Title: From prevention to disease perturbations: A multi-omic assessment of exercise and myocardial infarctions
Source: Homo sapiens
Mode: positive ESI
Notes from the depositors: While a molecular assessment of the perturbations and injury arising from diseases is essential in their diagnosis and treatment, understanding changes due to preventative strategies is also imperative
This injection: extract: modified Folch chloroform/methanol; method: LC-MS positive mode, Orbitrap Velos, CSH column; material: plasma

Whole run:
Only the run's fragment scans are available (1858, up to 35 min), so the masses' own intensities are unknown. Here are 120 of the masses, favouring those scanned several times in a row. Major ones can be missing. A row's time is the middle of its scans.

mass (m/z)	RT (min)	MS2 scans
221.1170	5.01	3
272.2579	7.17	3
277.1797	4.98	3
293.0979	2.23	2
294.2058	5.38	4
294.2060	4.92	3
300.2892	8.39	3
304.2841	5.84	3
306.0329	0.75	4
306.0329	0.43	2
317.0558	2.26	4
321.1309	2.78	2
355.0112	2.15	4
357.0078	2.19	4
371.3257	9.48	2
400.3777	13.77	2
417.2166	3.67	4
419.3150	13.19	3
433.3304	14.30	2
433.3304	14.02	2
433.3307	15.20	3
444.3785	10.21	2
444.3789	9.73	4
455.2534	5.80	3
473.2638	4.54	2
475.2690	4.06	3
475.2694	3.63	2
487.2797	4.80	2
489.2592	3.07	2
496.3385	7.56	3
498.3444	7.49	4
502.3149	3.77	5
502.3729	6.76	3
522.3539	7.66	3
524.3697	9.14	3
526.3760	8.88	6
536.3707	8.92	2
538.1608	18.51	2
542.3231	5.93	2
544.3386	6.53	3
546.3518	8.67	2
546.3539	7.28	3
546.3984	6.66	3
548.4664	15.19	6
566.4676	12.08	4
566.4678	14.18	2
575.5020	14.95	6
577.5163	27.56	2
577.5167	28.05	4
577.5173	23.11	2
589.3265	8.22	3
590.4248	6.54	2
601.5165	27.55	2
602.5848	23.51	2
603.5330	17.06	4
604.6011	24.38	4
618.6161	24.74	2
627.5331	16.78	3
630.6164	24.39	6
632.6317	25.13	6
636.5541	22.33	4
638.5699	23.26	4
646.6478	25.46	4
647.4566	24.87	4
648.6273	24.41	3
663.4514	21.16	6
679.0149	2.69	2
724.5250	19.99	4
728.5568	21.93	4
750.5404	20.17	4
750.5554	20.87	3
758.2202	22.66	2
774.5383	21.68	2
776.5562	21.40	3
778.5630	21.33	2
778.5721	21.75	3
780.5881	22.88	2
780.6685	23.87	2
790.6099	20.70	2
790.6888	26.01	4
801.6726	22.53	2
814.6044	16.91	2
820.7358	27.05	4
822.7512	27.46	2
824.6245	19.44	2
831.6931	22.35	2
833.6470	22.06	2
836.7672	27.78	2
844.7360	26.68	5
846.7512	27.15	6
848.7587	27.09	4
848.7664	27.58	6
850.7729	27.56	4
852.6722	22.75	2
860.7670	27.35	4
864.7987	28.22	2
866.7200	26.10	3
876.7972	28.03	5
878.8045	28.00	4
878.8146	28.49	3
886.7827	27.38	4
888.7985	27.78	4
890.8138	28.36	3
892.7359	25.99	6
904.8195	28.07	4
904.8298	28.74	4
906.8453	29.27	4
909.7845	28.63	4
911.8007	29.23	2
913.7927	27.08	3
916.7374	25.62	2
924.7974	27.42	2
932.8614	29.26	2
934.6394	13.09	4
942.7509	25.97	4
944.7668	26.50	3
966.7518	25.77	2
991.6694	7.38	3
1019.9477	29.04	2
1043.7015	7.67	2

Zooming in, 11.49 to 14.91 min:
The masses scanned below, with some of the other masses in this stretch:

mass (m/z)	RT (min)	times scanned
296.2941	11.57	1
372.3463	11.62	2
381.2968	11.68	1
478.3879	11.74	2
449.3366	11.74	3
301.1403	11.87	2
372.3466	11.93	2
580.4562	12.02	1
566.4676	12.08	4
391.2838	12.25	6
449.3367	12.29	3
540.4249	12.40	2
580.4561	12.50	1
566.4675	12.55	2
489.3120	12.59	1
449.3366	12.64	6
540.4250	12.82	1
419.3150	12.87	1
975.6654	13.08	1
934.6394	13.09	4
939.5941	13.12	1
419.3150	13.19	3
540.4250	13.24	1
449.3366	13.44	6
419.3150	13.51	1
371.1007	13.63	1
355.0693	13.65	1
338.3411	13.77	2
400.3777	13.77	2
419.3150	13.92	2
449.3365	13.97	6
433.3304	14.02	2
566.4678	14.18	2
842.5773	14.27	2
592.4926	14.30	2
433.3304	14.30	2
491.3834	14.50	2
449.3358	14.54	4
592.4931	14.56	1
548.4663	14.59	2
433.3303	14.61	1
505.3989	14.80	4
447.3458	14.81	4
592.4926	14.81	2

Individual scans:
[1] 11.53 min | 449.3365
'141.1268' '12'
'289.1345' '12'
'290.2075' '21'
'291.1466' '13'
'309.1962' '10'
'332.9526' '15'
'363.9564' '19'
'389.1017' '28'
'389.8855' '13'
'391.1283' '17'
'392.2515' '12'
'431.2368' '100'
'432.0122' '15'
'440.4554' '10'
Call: Tentative composition C26H45N2O4+. A better scan would help confirm this. Some main peaks are unassigned, so the spectrum may be mixed.

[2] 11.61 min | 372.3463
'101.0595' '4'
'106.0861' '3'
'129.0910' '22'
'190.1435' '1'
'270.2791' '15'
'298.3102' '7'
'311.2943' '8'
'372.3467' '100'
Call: Tentative composition C22H46NO3+. A better scan would help confirm this. (p = 0.77).
Peaks:
- m/z 101.0595 C5H9O2+
- m/z 106.0861 C4H12NO2+
- m/z 129.0910 C7H13O2+
- m/z 270.2791 C17H36NO+ loss of C5H10O2
- m/z 298.3102 C19H40NO+ loss of C3H6O2
- m/z 311.2943 C20H39O2+ loss of C2H7NO
- m/z 372.3467 C22H46NO3+ (precursor)

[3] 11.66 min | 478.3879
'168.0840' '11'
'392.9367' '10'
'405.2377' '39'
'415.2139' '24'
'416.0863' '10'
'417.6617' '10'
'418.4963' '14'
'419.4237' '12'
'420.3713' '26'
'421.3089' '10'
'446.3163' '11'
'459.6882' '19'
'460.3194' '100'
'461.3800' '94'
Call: Ion formula C29H52NO4+; adduct and structure open. A better scan would help confirm this. Some main peaks are unassigned, so the spectrum may be mixed.

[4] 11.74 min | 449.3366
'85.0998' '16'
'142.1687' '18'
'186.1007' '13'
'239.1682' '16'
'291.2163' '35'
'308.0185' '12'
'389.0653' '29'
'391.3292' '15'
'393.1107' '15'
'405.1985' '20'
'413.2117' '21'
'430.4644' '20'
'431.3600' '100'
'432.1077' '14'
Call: Tentative composition C26H45N2O4+. A better scan would help confirm this. Some main peaks are unassigned, so the spectrum may be mixed.

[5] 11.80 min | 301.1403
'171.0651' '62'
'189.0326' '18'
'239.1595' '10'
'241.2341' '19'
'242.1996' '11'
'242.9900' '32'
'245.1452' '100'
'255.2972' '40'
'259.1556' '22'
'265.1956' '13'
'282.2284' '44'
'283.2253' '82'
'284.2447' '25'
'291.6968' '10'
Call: Ion formula C16H22NaO4+; adduct and structure open. A better scan would help confirm this.

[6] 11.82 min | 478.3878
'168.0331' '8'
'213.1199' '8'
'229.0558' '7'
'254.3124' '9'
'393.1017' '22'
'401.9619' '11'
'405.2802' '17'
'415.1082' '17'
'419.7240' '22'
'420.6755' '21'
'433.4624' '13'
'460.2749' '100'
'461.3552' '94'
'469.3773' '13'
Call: Tentative composition C29H52NO4+. Some main peaks are unassigned, so the spectrum may be mixed.

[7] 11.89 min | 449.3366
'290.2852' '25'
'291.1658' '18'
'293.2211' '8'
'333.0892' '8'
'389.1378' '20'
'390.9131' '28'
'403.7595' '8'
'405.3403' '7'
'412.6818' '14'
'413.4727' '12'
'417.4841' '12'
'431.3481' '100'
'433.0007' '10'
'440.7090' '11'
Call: Tentative composition C26H45N2O4+. A better scan would help confirm this. Some main peaks are unassigned, so the spectrum may be mixed.

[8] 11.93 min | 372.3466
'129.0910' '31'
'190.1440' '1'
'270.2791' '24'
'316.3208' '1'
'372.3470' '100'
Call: Tentative composition C22H46NO3+. A better scan would help confirm this. (p = 0.79).
Peaks:
- m/z 129.0910 C7H13O2+
- m/z 270.2791 C17H36NO+ loss of C5H10O2
- m/z 372.3470 C22H46NO3+ (precursor)

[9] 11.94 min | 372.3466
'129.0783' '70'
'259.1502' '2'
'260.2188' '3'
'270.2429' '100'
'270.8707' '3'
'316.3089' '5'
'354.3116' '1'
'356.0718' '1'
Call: Tentative composition C22H46NO3+. (p = 0.66).
Peaks:
- m/z 270.2429 C16H32NO2+ loss of C6H14O

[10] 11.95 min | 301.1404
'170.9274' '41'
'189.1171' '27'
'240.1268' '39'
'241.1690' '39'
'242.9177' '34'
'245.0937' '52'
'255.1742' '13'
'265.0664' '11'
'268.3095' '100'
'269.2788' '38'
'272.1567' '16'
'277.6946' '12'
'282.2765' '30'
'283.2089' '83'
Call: Ion formula C16H22NaO4+; adduct and structure open. A better scan would help confirm this.

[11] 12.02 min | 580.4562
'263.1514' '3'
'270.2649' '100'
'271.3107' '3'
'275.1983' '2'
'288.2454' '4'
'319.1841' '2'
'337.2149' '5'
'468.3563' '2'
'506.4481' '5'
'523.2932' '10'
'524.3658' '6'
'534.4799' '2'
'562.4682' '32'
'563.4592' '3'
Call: Tentative composition C34H62NO6+. A better scan would help confirm this. Some main peaks are unassigned, so the spectrum may be mixed.

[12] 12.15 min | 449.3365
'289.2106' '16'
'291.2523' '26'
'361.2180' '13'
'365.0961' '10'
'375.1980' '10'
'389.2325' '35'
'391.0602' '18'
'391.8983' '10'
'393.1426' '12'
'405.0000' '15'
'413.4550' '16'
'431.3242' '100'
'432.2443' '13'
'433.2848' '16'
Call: Tentative composition C26H45N2O4+.

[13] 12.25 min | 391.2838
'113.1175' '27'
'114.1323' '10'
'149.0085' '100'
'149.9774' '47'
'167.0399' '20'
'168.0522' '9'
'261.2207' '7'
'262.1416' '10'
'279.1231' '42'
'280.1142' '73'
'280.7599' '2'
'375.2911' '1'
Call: Ion formula C24H39O4+; adduct and structure open. A better scan would help confirm this. Some main peaks are unassigned, so the spectrum may be mixed.

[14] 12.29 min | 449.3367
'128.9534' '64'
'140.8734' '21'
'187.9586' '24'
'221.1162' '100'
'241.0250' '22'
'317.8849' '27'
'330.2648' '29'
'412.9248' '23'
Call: Tentative composition C26H45N2O4+.

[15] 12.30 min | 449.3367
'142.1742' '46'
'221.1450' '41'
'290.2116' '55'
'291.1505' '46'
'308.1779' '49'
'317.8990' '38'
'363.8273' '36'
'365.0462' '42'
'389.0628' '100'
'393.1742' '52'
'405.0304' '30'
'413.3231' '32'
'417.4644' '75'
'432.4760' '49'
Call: Tentative composition C26H45N2O4+. A better scan would help confirm this. Some main peaks are unassigned, so the spectrum may be mixed.

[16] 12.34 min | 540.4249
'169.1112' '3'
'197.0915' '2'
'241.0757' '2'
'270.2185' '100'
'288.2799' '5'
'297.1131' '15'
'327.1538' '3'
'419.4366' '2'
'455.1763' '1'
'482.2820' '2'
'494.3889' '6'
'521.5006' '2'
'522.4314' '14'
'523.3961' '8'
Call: Tentative composition C31H58NO6+. A better scan would help confirm this. (p = 0.76).
Peaks:
- m/z 523.3961 C31H55O6+ loss of NH3

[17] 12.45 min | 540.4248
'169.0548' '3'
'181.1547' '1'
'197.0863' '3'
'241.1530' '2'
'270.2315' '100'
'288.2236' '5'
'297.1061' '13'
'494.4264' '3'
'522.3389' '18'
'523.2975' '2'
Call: Ion formula C31H58NO6+; adduct and structure open. A better scan would help confirm this. Some main peaks are unassigned, so the spectrum may be mixed.

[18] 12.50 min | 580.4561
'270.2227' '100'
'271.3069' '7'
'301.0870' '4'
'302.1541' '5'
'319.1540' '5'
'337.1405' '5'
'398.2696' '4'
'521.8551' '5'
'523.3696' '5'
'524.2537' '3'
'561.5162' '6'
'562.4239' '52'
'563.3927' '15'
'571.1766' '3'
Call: Tentative composition C34H62NO6+. A better scan would help confirm this. (p = 0.90).
Peaks:
- m/z 270.2227 C19H28N+
- m/z 319.1540 C18H23O5+
- m/z 562.4239 C34H58O6+•

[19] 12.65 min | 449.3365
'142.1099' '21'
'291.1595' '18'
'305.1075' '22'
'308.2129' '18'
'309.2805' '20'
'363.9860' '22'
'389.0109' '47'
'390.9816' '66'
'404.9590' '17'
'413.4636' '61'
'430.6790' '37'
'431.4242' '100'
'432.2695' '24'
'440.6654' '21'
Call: Tentative composition C26H45N2O4+. A better scan would help confirm this. Some main peaks are unassigned, so the spectrum may be mixed.

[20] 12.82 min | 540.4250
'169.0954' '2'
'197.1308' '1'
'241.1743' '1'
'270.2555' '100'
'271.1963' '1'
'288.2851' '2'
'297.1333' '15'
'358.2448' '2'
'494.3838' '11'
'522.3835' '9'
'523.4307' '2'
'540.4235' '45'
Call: Tentative composition C31H58NO6+. A better scan would help confirm this. (p = 0.81).
Peaks:
- m/z 297.1333 C15H21O6+
- m/z 494.3838 C29H52NO5+ loss of C2H6O
- m/z 540.4235 C31H58NO6+ (precursor)

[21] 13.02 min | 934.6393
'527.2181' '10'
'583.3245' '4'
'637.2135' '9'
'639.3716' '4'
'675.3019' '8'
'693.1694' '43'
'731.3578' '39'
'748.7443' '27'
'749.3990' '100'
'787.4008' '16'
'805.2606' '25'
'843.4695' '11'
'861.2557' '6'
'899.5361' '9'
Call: Tentative composition C56H88NO10+. A better scan would help confirm this. Some main peaks are unassigned, so the spectrum may be mixed.

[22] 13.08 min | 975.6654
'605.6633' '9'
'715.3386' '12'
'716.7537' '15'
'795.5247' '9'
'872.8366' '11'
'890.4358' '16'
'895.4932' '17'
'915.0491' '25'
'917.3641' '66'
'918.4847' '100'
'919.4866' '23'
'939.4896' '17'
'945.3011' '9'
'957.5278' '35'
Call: Tentative composition C58H91N2O10+. Another ion of the same compound would help confirm this. Some main peaks are unassigned, so the spectrum may be mixed.

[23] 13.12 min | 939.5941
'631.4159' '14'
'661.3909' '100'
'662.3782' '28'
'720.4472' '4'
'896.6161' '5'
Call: Tentatively CC(C)(C)c1cc(CCC(=O)OCC(CO)(COC(=O)CCc2cc(C(C)(C)C)c(O)c(C(C)(C)C)c2)COC(=O)CCc2cc(C(C)(C)C)c(O)c(C(C)(C)C)c2)cc(C(C)(C)C)c1O (C56H84O10, [M+Na]+). Another ion of the same compound would help confirm this. (p = 0.64).
Peaks:
- m/z 631.4159 C35H60NaO8+

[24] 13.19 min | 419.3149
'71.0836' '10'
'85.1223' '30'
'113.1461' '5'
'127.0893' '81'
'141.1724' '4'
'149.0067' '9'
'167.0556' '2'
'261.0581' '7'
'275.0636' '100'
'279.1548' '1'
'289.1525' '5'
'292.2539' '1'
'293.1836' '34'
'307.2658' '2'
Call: Tentative composition C26H43O4+. A better scan would help confirm this. Some main peaks are unassigned, so the spectrum may be mixed.

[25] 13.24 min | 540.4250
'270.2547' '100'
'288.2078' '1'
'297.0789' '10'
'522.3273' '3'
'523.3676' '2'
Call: Formula candidates: C31H58NO6+, score 0.54.

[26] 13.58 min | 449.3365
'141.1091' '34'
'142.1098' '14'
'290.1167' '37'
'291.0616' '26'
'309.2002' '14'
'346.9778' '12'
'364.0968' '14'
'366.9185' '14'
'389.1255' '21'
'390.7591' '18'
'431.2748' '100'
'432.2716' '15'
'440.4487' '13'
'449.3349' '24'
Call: Tentative composition C26H45N2O4+. A better scan would help confirm this. Some main peaks are unassigned, so the spectrum may be mixed.

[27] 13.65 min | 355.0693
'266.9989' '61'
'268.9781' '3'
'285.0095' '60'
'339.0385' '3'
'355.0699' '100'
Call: Reads as siloxane background ion. (p = 0.95)

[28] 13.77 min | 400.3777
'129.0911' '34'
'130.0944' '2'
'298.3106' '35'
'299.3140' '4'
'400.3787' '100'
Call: Tentative composition C24H50NO3+. (p = 0.69).
Peaks:
- m/z 129.0911 C7H13O2+
- m/z 298.3106 C19H40NO+ loss of C5H10O2
- m/z 400.3787 C24H50NO3+ (precursor)

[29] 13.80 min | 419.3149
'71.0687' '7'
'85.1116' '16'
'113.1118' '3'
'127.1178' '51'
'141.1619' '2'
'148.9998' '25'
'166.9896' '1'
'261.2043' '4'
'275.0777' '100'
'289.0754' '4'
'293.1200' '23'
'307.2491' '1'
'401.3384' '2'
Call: Tentative composition C26H43O4+. A better scan would help confirm this. Some main peaks are unassigned, so the spectrum may be mixed.

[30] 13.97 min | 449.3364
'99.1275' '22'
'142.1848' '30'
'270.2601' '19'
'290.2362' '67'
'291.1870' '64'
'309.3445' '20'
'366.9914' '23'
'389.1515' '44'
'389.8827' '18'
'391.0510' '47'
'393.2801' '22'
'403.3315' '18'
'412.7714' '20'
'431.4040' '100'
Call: Tentative composition C26H45N2O4+. A better scan would help confirm this. Some main peaks are unassigned, so the spectrum may be mixed.

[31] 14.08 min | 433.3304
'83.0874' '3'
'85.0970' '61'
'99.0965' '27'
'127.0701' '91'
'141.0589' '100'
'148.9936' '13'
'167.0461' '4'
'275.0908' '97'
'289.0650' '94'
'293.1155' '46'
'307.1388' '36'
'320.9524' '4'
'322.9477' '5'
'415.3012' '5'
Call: Tentative composition C27H45O4+. A better scan would help confirm this. Some main peaks are unassigned, so the spectrum may be mixed.

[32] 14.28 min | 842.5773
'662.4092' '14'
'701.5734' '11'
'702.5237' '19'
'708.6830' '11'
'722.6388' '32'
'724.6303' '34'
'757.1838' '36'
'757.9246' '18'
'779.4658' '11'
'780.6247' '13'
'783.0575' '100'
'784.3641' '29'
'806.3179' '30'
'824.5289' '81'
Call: Tentative composition C50H76N5O6+. Another ion of the same compound would help confirm this. Some main peaks are unassigned, so the spectrum may be mixed.

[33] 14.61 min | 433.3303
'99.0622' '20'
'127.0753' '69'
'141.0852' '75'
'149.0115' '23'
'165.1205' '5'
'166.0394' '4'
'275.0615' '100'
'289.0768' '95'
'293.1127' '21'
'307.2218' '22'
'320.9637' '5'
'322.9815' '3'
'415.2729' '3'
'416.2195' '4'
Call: Tentative composition C27H45O4+. A better scan would help confirm this. Some main peaks are unassigned, so the spectrum may be mixed.

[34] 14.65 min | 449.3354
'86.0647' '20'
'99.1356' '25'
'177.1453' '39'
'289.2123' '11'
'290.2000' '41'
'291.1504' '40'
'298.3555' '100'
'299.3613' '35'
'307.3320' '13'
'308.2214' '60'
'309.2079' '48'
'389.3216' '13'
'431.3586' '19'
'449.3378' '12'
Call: Tentative composition C26H45N2O4+. A better scan would help confirm this. Some main peaks are unassigned, so the spectrum may be mixed.

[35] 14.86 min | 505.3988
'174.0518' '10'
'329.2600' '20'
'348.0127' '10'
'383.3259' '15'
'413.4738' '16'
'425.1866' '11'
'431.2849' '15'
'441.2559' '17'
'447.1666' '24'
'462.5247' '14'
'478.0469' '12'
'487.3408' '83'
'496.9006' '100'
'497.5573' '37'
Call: Tentative composition C30H53N2O4+. A better scan would help confirm this. Some main peaks are unassigned, so the spectrum may be mixed.

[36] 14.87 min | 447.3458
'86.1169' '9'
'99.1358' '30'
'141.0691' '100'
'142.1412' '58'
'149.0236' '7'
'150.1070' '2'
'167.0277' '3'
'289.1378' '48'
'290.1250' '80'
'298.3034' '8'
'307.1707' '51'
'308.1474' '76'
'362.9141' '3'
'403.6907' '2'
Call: Tentative composition C28H47O4+. Some main peaks are unassigned, so the spectrum may be mixed.

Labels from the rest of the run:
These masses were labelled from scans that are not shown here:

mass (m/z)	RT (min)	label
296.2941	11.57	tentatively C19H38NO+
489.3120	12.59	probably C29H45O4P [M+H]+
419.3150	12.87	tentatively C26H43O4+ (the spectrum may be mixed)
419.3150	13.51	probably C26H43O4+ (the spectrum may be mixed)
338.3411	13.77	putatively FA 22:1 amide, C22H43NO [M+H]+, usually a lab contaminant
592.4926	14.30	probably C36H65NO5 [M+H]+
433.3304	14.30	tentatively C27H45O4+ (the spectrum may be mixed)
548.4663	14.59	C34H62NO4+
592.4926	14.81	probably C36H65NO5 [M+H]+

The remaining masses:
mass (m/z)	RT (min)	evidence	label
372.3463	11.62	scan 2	tentatively C22H46NO3+
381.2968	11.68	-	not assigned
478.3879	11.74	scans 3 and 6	probably C29H52NO4+ (the spectrum may be mixed)
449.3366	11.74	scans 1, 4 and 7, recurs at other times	tentatively C26H45N2O4+ (the spectrum may be mixed) (perhaps background, or a peak's tail)
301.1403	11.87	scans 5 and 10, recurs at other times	probably C16H22NaO4+ (perhaps background, or a peak's tail)
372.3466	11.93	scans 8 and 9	tentatively C22H46NO3+
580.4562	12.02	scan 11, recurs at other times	tentatively C34H62NO6+ (the spectrum may be mixed) (perhaps background, or a peak's tail)
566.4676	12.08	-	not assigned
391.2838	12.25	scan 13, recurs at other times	probably C24H39O4+ (the spectrum may be mixed) (perhaps background, or a peak's tail)
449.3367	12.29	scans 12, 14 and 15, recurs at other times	tentatively C26H45N2O4+ (perhaps background, or a peak's tail)
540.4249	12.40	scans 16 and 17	tentatively C31H58NO6+
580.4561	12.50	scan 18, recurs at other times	tentatively C34H62NO6+ (perhaps background, or a peak's tail)
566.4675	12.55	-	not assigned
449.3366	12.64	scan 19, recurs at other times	tentatively C26H45N2O4+ (the spectrum may be mixed) (perhaps background, or a peak's tail)
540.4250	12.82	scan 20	tentatively C31H58NO6+
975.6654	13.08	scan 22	tentatively C58H91N2O10+ (the spectrum may be mixed)
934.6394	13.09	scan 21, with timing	probably [M+NH4]+ of the molecule that gives 939.5941 (C56H84O10), usually a lab contaminant
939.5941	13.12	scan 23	tentatively CC(C)(C)c1cc(CCC(=O)OCC(CO)(COC(=O)CCc2cc(C(C)(C)C)c(O)c(C(C)(C)C)c2)COC(=O)CCc2cc(C(C)(C)C)c(O)c(C(C)(C)C)c2)cc(C(C)(C)C)c1O, C56H84O10 [M+Na]+, usually a lab contaminant
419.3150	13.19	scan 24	tentatively C26H43O4+ (the spectrum may be mixed)
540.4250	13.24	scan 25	not assigned
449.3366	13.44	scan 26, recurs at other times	tentatively C26H45N2O4+ (the spectrum may be mixed) (perhaps background, or a peak's tail)
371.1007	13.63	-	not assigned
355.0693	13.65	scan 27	probably a siloxane background ion
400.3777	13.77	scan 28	tentatively C24H50NO3+
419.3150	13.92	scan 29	tentatively C26H43O4+ (the spectrum may be mixed)
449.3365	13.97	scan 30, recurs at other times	tentatively C26H45N2O4+ (the spectrum may be mixed) (perhaps background, or a peak's tail)
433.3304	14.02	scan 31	tentatively C27H45O4+ (the spectrum may be mixed)
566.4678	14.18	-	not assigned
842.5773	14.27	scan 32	tentatively C50H76N5O6+ (the spectrum may be mixed)
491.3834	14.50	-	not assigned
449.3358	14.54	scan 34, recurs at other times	tentatively C26H45N2O4+ (the spectrum may be mixed) (perhaps background, or a peak's tail)
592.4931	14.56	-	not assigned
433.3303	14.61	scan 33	tentatively C27H45O4+ (the spectrum may be mixed)
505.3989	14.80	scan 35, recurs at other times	tentatively C30H53N2O4+ (the spectrum may be mixed) (perhaps background, or a peak's tail)
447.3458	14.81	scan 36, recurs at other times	tentatively C28H47O4+ (the spectrum may be mixed) (perhaps background, or a peak's tail)

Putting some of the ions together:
- At 13.12 min, 2 masses probably come from one molecule, tentatively CC(C)(C)c1cc(CCC(=O)OCC(CO)(COC(=O)CCc2cc(C(C)(C)C)c(O)c(C(C)(C)C)c2)COC(=O)CCc2cc(C(C)(C)C)c(O)c(C(C)(C)C)c2)cc(C(C)(C)C)c1O (C56H84O10), usually a lab contaminant: 939.5941 [M+Na]+ and 934.6394 [M+NH4]+.